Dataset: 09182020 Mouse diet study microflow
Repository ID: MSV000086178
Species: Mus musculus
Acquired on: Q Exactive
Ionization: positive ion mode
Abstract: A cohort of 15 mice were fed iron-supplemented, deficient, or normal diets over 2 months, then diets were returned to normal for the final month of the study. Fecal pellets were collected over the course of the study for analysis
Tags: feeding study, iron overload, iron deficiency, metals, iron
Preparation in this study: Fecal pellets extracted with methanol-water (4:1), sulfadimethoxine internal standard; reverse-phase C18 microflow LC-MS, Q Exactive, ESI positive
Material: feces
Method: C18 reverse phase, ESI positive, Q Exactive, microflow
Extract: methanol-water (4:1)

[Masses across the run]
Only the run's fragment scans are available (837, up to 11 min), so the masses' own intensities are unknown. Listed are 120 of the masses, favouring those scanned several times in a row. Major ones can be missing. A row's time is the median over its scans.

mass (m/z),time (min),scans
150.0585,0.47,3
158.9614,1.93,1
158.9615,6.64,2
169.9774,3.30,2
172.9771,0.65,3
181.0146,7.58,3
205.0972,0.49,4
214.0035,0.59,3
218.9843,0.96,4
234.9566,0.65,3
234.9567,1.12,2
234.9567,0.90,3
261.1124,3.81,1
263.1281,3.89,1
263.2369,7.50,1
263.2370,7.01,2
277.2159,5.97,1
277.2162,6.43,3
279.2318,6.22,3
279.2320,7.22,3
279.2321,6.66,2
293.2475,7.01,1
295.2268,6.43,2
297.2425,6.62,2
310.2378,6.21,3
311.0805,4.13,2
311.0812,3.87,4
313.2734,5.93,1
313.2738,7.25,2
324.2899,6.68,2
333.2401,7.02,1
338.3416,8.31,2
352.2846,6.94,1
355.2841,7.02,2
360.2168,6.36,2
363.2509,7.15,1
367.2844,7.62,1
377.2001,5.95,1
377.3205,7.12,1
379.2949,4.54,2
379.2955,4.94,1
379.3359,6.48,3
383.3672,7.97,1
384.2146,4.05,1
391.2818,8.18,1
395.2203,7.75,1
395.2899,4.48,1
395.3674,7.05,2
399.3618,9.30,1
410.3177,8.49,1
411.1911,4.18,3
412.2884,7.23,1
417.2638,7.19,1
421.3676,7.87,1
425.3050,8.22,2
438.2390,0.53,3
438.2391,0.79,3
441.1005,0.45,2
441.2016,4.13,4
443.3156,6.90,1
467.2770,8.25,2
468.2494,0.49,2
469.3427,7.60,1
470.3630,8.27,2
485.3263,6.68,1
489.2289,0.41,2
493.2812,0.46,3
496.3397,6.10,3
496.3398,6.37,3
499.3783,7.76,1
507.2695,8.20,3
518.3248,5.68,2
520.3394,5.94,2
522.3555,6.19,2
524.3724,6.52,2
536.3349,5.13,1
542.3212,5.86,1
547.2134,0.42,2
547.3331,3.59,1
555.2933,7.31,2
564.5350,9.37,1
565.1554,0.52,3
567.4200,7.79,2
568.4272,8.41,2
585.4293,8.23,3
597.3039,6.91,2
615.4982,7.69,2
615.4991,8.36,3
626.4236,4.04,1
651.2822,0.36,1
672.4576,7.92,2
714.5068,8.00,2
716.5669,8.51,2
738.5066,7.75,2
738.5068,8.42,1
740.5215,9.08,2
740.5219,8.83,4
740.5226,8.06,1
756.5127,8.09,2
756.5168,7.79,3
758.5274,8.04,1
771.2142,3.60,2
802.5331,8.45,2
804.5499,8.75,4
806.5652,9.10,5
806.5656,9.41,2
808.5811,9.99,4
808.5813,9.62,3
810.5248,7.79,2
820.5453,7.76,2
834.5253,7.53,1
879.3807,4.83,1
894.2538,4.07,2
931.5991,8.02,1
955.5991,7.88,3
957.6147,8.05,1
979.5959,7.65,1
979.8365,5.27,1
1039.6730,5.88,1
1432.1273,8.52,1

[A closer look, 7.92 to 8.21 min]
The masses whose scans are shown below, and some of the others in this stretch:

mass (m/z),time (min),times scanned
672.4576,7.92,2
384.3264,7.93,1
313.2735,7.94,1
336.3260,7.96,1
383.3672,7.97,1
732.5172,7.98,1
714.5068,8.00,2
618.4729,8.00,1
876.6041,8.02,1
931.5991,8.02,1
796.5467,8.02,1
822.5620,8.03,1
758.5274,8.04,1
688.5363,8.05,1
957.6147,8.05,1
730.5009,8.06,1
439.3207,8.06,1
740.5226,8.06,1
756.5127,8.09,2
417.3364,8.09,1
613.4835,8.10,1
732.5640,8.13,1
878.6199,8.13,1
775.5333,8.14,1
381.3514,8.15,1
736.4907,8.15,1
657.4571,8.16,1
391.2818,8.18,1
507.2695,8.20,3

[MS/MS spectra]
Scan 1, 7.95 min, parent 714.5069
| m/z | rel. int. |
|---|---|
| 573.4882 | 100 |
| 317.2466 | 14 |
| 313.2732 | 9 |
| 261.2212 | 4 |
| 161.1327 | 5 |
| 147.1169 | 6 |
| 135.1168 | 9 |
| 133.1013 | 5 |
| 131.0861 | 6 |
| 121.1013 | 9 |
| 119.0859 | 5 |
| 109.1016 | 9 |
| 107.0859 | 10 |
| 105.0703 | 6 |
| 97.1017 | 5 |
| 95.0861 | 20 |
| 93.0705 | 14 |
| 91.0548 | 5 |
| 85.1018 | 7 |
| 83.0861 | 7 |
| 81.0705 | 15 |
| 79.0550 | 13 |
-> PE 34:3, C39H72NO8P, [M+H]+; phosphatidylethanolamine by its class-specific fragments. Sum composition; the individual chains are not resolved.
Peaks:
573.4882 C37H65O4+ loss of C2H8NO4P
161.1327 C12H17+
147.1169 C11H15+
135.1168 C10H15+
133.1013 C10H13+
131.0861 C10H11+
119.0859 C9H11+
109.1016 C8H13+
107.0859 C8H11+
105.0703 C8H9+
97.1017 C7H13+
95.0861 C7H11+
93.0705 C7H9+
91.0548 C7H7+
85.1018 C6H13+
83.0861 C6H11+
81.0705 C6H9+
79.0550 C6H7+

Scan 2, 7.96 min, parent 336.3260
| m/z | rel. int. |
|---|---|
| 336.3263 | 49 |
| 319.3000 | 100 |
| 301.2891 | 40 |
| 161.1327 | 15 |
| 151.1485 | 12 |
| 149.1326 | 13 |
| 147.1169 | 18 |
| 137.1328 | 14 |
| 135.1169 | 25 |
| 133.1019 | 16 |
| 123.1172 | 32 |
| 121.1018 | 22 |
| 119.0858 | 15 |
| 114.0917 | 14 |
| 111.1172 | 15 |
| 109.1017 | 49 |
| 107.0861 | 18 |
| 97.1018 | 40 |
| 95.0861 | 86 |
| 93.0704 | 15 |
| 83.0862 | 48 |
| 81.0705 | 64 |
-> Ion C22H42NO+, likely [M+H]+ of C22H41NO; structure open. Estimated probability 0.95.
Peaks:
336.3263 precursor
319.3000 C22H39O+ loss of NH3
301.2891 C22H37+ loss of H2O + NH3
161.1327 C12H17+
151.1485 C11H19+ loss of C11H23NO
149.1326 C11H17+ loss of C11H25NO
147.1169 C11H15+
137.1328 C10H17+ loss of C12H25NO
135.1169 C10H15+
133.1019 C10H13+
123.1172 C9H15+
119.0858 C9H11+
114.0917 C6H12NO+
111.1172 C8H15+
109.1017 C8H13+
107.0861 C8H11+
97.1018 C7H13+
95.0861 C7H11+
93.0704 C7H9+
83.0862 C6H11+
81.0705 C6H9+

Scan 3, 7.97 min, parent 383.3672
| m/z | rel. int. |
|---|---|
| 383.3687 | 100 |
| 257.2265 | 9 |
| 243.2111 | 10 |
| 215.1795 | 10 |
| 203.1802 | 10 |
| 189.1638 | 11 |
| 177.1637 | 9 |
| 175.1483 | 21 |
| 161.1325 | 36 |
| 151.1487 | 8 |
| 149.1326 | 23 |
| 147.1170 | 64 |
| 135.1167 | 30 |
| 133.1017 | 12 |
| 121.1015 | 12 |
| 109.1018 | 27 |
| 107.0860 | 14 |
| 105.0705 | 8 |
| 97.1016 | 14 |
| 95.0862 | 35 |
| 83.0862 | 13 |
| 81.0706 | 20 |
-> Ion formula C28H47+; adduct and structure open. Estimated probability 1.00. Likely class: Steroids and steroid derivatives.
Candidates, with the chance of each:
Campesterol, CC(C)C(C)CCC(C)C1CCC2C3CC=C4CC(O)CCC4(C)C3CCC12C as [M+H-H2O]+, p=26%
6alpha-hydroxycampestanol, CC(C)C(C)CCC(C)C1CCC2C3CC(O)C4CC(O)CCC4(C)C3CCC12C as [M+H-2H2O]+, p=4%
other, p=70%
Peaks:
383.3687 precursor
257.2265 C19H29+ loss of C9H18
243.2111 C18H27+ loss of C10H20
215.1795 C16H23+ loss of C12H24
203.1802 C15H23+ loss of C13H24
189.1638 C14H21+ loss of C14H26
177.1637 C13H21+
175.1483 C13H19+
161.1325 C12H17+
151.1487 C11H19+
149.1326 C11H17+
147.1170 C11H15+
135.1167 C10H15+
133.1017 C10H13+
109.1018 C8H13+
107.0860 C8H11+
105.0705 C8H9+
97.1016 C7H13+
95.0862 C7H11+
83.0862 C6H11+
81.0706 C6H9+

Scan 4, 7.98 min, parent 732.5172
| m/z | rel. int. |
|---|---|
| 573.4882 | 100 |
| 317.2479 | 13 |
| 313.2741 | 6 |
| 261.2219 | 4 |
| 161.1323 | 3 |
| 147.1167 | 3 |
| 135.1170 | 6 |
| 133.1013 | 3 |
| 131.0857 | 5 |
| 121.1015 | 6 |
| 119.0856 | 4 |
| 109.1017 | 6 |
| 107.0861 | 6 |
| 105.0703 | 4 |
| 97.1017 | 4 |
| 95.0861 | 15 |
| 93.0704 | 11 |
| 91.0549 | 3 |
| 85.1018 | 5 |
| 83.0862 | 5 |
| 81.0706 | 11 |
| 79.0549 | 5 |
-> Tentative composition C39H75NO9P+. Estimated probability 0.86. Likely class: Glycerophospholipids.
Peaks:
573.4882 C37H65O4+
317.2479 C21H33O2+
313.2741 C19H37O3+
261.2219 C18H29O+
135.1170 C10H15+
131.0857 C10H11+
109.1017 C8H13+
107.0861 C8H11+
95.0861 C7H11+
93.0704 C7H9+
85.1018 C6H13+
83.0862 C6H11+
81.0706 C6H9+
79.0549 C6H7+

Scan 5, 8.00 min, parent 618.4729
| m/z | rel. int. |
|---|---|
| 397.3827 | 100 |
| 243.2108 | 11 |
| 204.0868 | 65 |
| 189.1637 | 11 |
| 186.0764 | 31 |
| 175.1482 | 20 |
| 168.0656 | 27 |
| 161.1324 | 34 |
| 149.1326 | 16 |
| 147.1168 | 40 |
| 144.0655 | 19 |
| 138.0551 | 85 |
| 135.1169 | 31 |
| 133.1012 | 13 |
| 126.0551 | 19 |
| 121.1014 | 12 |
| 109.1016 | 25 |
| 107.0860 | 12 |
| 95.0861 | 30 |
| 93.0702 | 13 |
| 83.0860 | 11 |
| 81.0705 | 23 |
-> Ion C37H64NO6+, likely [M+H]+ of C37H63NO6; structure open. Estimated probability 0.86. Likely class: Steroids and steroid derivatives.
Candidates for C37H63NO6 [M+H]+, with the chance of each:
CCC(CCC(C)C1CCC2C3CC=C4CC(OC5OC(CO)C(O)C(O)C5NC(C)=O)CCC4(C)C3CCC12C)C(C)C, p=21%
other, p=79%
Peaks:
243.2108 C18H27+
204.0868 C8H14NO5+
189.1637 C14H21+
186.0764 C8H12NO4+
175.1482 C13H19+
168.0656 C8H10NO3+
161.1324 C12H17+
149.1326 C11H17+
147.1168 C11H15+
144.0655 C6H10NO3+
138.0551 C7H8NO2+
135.1169 C10H15+
133.1012 C10H13+
126.0551 C6H8NO2+
109.1016 C8H13+
107.0860 C8H11+
95.0861 C7H11+
93.0702 C7H9+
83.0860 C6H11+
81.0705 C6H9+

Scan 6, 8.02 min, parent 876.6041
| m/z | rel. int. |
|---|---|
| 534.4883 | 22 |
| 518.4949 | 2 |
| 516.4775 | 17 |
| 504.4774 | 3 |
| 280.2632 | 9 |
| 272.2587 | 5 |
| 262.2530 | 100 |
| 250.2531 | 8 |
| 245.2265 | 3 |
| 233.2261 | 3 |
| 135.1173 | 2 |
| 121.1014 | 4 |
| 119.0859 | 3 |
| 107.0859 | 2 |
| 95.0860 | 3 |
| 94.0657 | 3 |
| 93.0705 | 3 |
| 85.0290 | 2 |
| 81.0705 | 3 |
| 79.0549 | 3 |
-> A weak lead: Hex2Cer 34:2;O3, C46H85NO14, [M+H]+. Estimated probability 0.78.
Peaks:
534.4883 C34H64NO3+
516.4775 C34H62NO2+
272.2587 C16H34NO2+
262.2530 C18H32N+
250.2531 C17H32N+

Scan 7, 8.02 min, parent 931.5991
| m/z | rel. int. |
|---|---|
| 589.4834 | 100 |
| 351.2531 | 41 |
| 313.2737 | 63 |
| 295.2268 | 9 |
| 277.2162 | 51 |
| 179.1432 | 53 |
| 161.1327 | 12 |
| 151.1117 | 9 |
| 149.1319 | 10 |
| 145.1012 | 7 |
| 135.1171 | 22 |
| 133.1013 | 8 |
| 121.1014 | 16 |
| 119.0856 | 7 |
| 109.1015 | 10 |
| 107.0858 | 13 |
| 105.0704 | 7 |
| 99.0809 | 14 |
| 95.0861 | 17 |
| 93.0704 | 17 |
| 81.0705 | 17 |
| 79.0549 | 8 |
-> Fragments with one fitting formula: 161.1327 C12H17+, 145.1012 C11H13+, 135.1171 C10H15+, 133.1013 C10H13+, 119.0856 C9H11+, 109.1015 C8H13+, 107.0858 C8H11+, 105.0704 C8H9+, 99.0809 C6H11O+, 95.0861 C7H11+, 93.0704 C7H9+, 81.0705 C6H9+, 79.0549 C6H7+.

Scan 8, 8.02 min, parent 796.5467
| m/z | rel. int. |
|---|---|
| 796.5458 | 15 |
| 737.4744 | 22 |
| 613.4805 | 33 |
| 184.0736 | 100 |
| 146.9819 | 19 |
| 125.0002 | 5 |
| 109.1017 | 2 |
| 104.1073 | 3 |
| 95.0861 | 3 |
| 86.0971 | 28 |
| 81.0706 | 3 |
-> Tentative composition C42H80NNaO9P+. The call may need more than this one scan. Estimated probability 0.65.
Peaks:
796.5458 precursor
737.4744 C39H71NaO9P+ loss of C3H9N
146.9819 C2H5NaO4P+
86.0971 C5H12N+

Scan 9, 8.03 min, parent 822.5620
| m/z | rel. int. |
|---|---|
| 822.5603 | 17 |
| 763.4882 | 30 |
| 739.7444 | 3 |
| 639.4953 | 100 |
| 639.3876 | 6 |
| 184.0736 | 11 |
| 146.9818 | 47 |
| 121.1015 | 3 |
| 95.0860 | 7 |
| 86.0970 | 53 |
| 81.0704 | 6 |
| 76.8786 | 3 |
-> Tentative composition C44H82NNaO9P+.

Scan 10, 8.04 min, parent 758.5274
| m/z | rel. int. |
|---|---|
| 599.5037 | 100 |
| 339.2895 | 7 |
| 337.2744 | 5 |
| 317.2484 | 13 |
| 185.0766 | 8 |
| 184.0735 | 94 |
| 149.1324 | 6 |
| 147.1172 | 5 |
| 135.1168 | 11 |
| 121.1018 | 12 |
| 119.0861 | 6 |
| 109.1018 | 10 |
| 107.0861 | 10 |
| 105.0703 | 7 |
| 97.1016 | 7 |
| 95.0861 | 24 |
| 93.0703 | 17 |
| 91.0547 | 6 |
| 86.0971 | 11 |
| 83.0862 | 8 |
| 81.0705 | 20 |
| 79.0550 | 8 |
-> Fragments with one fitting formula: 149.1324 C11H17+, 135.1168 C10H15+, 119.0861 C9H11+, 109.1018 C8H13+, 107.0861 C8H11+, 105.0703 C8H9+, 97.1016 C7H13+, 95.0861 C7H11+, 93.0703 C7H9+, 91.0547 C7H7+, 86.0971 C5H12N+, 83.0862 C6H11+, 81.0705 C6H9+, 79.0550 C6H7+.

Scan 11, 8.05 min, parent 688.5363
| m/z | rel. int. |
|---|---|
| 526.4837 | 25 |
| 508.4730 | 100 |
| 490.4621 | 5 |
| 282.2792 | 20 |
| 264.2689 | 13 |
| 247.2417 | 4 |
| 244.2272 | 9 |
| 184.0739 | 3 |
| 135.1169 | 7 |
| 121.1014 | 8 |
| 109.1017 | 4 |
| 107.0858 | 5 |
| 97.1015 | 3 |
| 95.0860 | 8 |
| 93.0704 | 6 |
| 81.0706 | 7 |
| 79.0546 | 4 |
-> Ion formula C38H74NO9+; adduct and structure open. Estimated probability 0.99. Likely class: Sphingolipids.
Peaks:
526.4837 C32H64NO4+ loss of C6H10O5
508.4730 C32H62NO3+ loss of C6H12O6
490.4621 C32H60NO2+ loss of C6H14O7
282.2792 C18H36NO+
264.2689 C18H34N+
244.2272 C14H30NO2+
135.1169 C10H15+
109.1017 C8H13+
107.0858 C8H11+
95.0860 C7H11+
93.0704 C7H9+
81.0706 C6H9+

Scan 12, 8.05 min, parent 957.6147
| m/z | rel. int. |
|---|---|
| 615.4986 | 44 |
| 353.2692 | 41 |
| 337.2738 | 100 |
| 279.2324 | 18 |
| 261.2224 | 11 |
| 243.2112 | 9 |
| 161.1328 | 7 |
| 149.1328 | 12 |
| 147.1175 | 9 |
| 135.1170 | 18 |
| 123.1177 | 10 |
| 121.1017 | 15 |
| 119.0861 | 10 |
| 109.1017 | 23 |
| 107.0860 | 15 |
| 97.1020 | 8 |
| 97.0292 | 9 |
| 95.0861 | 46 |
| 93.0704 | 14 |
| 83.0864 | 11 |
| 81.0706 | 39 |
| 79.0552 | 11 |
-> Fragments with one fitting formula: 161.1328 C12H17+, 149.1328 C11H17+, 147.1175 C11H15+, 135.1170 C10H15+, 123.1177 C9H15+, 119.0861 C9H11+, 109.1017 C8H13+, 107.0860 C8H11+, 97.1020 C7H13+, 97.0292 C5H5O2+, 95.0861 C7H11+, 93.0704 C7H9+, 81.0706 C6H9+.

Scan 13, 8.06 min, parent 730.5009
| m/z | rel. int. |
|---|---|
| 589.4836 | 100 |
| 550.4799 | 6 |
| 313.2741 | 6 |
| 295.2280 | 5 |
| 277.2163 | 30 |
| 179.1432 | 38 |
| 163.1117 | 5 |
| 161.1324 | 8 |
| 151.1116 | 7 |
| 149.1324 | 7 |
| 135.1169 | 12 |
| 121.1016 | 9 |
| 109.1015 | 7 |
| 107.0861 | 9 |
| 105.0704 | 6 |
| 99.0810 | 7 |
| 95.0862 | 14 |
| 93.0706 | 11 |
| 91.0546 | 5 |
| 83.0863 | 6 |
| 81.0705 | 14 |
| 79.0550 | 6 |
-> Ion formula C39H73NO9P+; adduct and structure open. Estimated probability 0.99. Likely class: Glycerophospholipids.
Peaks:
589.4836 C37H65O5+ loss of C2H8NO4P
313.2741 C19H37O3+
295.2280 C18H31O3+
277.2163 C18H29O2+
179.1432 C12H19O+
163.1117 C11H15O+
161.1324 C12H17+
151.1116 C10H15O+
149.1324 C11H17+
135.1169 C10H15+
109.1015 C8H13+
107.0861 C8H11+
105.0704 C8H9+
99.0810 C6H11O+
95.0862 C7H11+
93.0706 C7H9+
91.0546 C7H7+
83.0863 C6H11+
81.0705 C6H9+
79.0550 C6H7+

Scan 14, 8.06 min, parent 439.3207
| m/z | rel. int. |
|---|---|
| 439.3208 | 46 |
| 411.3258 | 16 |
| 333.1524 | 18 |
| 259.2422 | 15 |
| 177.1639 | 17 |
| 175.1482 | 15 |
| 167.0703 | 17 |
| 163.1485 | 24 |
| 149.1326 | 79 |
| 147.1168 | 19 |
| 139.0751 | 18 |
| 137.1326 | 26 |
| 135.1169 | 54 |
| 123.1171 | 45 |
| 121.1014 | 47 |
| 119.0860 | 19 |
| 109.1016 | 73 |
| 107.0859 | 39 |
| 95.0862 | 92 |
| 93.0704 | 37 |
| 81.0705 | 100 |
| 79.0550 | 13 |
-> Level 4: C29H43O3+.
Peaks:
439.3208 precursor
411.3258 C28H43O2+ loss of CO
259.2422 C19H31+ loss of C10H12O3
177.1639 C13H21+
175.1482 C13H19+
167.0703 C9H11O3+
163.1485 C12H19+
149.1326 C11H17+
147.1168 C11H15+
139.0751 C8H11O2+
137.1326 C10H17+
135.1169 C10H15+
123.1171 C9H15+
119.0860 C9H11+
109.1016 C8H13+
107.0859 C8H11+
95.0862 C7H11+
93.0704 C7H9+
81.0705 C6H9+
79.0550 C6H7+

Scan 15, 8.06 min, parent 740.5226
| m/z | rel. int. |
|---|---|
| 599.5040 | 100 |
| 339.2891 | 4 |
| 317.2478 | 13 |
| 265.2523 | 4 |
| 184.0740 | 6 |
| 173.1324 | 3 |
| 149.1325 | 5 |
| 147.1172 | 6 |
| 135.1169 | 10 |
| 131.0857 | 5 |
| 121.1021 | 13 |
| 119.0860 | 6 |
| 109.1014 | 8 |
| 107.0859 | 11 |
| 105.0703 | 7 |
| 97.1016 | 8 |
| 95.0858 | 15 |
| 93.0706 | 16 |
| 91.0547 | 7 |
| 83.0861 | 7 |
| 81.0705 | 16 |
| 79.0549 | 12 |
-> Ion formula C41H75NO8P+; adduct and structure open. Estimated probability 1.00. Likely class: Glycerophospholipids.
Peaks:
599.5040 C39H67O4+ loss of C2H8NO4P
317.2478 C21H33O2+
184.0740 C5H15NO4P+
149.1325 C11H17+
147.1172 C11H15+
135.1169 C10H15+
131.0857 C10H11+
119.0860 C9H11+
109.1014 C8H13+
107.0859 C8H11+
105.0703 C8H9+
97.1016 C7H13+
95.0858 C7H11+
93.0706 C7H9+
91.0547 C7H7+
83.0861 C6H11+
81.0705 C6H9+
79.0549 C6H7+

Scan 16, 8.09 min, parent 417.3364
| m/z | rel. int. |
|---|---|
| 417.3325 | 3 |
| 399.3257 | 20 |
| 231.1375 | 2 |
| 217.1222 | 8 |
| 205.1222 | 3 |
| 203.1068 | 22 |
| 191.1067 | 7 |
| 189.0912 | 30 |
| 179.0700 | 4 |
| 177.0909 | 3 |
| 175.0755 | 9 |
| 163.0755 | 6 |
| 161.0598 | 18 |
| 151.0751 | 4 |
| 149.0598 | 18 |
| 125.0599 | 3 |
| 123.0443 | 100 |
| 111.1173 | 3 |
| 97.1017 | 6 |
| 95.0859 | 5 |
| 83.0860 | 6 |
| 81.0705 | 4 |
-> Ion formula C27H45O3+; adduct and structure open. Estimated probability 0.98.
Peaks:
399.3257 C27H43O2+ loss of H2O
217.1222 C14H17O2+
203.1068 C13H15O2+
191.1067 C12H15O2+
189.0912 C12H13O2+
179.0700 C10H11O3+
175.0755 C11H11O2+
163.0755 C10H11O2+
161.0598 C10H9O2+
149.0598 C9H9O2+
123.0443 C7H7O2+
97.1017 C7H13+
95.0859 C7H11+
83.0860 C6H11+
81.0705 C6H9+

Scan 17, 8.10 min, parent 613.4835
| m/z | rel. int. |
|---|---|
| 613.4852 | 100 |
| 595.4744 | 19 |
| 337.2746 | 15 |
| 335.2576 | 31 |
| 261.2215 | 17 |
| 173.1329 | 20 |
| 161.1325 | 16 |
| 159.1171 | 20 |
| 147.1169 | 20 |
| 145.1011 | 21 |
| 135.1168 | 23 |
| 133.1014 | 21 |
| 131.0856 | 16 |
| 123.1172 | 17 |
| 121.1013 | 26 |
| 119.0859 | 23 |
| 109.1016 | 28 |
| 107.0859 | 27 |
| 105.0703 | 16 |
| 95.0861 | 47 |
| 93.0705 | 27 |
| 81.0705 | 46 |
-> Ion C39H65O5+, likely [M+H]+ of C39H64O5; structure open. Estimated probability 0.96. Likely class: Glycerolipids.
Peaks:
613.4852 precursor
595.4744 C39H63O4+ loss of H2O
337.2746 C21H37O3+
261.2215 C18H29O+
173.1329 C13H17+
161.1325 C12H17+
159.1171 C12H15+
147.1169 C11H15+
145.1011 C11H13+
135.1168 C10H15+
133.1014 C10H13+
131.0856 C10H11+
123.1172 C9H15+
119.0859 C9H11+
109.1016 C8H13+
107.0859 C8H11+
105.0703 C8H9+
95.0861 C7H11+
93.0705 C7H9+
81.0705 C6H9+

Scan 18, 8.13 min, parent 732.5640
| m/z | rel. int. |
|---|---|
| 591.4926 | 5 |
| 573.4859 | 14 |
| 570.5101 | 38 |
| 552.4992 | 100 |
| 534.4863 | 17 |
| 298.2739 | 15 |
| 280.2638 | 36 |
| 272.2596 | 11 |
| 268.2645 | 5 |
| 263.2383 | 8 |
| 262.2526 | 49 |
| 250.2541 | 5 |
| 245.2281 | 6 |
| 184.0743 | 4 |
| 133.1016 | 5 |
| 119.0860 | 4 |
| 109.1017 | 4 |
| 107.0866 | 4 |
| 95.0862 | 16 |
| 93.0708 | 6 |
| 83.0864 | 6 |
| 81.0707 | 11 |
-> Ion C40H78NO10+, likely [M+H]+ of C40H77NO10; structure open. Estimated probability 0.97. Likely class: Sphingolipids.
Peaks:
570.5101 C34H68NO5+ loss of C6H10O5
552.4992 C34H66NO4+ loss of C6H12O6
280.2638 C18H34NO+
272.2596 C16H34NO2+
268.2645 C17H34NO+
263.2383 C18H31O+
250.2541 C17H32N+
245.2281 C18H29+
133.1016 C10H13+
119.0860 C9H11+
107.0866 C8H11+
95.0862 C7H11+
93.0708 C7H9+
83.0864 C6H11+
81.0707 C6H9+

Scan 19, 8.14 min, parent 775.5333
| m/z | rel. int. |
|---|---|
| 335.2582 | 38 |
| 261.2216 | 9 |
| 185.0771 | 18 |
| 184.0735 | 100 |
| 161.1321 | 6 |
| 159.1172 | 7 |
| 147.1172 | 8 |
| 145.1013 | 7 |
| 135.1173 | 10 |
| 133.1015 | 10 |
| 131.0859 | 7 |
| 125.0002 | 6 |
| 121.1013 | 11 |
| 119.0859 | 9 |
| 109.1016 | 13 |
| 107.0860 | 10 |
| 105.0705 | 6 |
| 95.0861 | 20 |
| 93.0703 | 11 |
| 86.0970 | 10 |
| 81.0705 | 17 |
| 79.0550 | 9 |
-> Fragments with one fitting formula: 159.1172 C12H15+, 147.1172 C11H15+, 145.1013 C11H13+, 135.1173 C10H15+, 133.1015 C10H13+, 131.0859 C10H11+, 119.0859 C9H11+, 109.1016 C8H13+, 107.0860 C8H11+, 105.0705 C8H9+, 95.0861 C7H11+, 93.0703 C7H9+, 86.0970 C5H12N+, 81.0705 C6H9+, 79.0550 C6H7+.

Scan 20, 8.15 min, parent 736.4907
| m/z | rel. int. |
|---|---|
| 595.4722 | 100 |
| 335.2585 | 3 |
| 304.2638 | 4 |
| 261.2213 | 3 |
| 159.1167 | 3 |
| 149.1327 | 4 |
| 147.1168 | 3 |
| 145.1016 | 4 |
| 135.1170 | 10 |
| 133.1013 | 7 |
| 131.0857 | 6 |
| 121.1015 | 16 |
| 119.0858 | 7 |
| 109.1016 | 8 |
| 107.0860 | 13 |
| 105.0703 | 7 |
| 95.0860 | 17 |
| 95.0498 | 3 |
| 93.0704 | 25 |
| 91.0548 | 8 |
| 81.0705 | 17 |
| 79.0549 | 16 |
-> Level 3: PE 36:6 | C41H70NO8P | [M+H]+.
Peaks:
304.2638 C20H34NO+
145.1016 C11H13+
135.1170 C10H15+
133.1013 C10H13+
131.0857 C10H11+
119.0858 C9H11+
109.1016 C8H13+
107.0860 C8H11+
105.0703 C8H9+
95.0860 C7H11+
93.0704 C7H9+
91.0548 C7H7+
81.0705 C6H9+
79.0549 C6H7+

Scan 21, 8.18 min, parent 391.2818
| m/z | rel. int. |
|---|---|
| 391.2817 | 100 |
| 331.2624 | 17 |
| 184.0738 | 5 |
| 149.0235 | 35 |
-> Ion formula C22H40NaO4+; adduct and structure open.

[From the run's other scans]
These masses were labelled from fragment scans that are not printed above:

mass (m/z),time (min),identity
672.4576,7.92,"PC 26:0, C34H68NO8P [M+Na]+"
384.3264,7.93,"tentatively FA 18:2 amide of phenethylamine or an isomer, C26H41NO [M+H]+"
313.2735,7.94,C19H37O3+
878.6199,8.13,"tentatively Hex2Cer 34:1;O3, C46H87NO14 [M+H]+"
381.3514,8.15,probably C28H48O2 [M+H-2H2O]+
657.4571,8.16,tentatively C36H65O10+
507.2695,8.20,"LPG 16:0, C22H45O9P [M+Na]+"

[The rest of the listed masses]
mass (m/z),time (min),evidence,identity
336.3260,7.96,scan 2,probably C22H41NO [M+H]+
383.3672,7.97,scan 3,C28H47+
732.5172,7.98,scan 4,tentatively C39H75NO9P+
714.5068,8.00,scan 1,"PE 34:3, C39H72NO8P [M+H]+"
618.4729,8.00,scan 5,probably C37H63NO6 [M+H]+
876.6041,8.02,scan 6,"tentatively Hex2Cer 34:2;O3, C46H85NO14 [M+H]+"
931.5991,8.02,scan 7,unknown
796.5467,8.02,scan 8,tentatively C42H80NNaO9P+
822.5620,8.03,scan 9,tentatively C44H82NNaO9P+
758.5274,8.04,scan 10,unknown
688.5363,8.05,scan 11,C38H74NO9+
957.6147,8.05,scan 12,unknown
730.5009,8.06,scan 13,C39H73NO9P+
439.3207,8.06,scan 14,C29H43O3+
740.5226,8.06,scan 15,C41H75NO8P+
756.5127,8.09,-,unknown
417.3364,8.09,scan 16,C27H45O3+
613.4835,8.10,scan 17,probably C39H64O5 [M+H]+
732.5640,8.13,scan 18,probably C40H77NO10 [M+H]+
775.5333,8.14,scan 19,unknown
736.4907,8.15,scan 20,"PE 36:6, C41H70NO8P [M+H]+"
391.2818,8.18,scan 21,probably C22H40NaO4+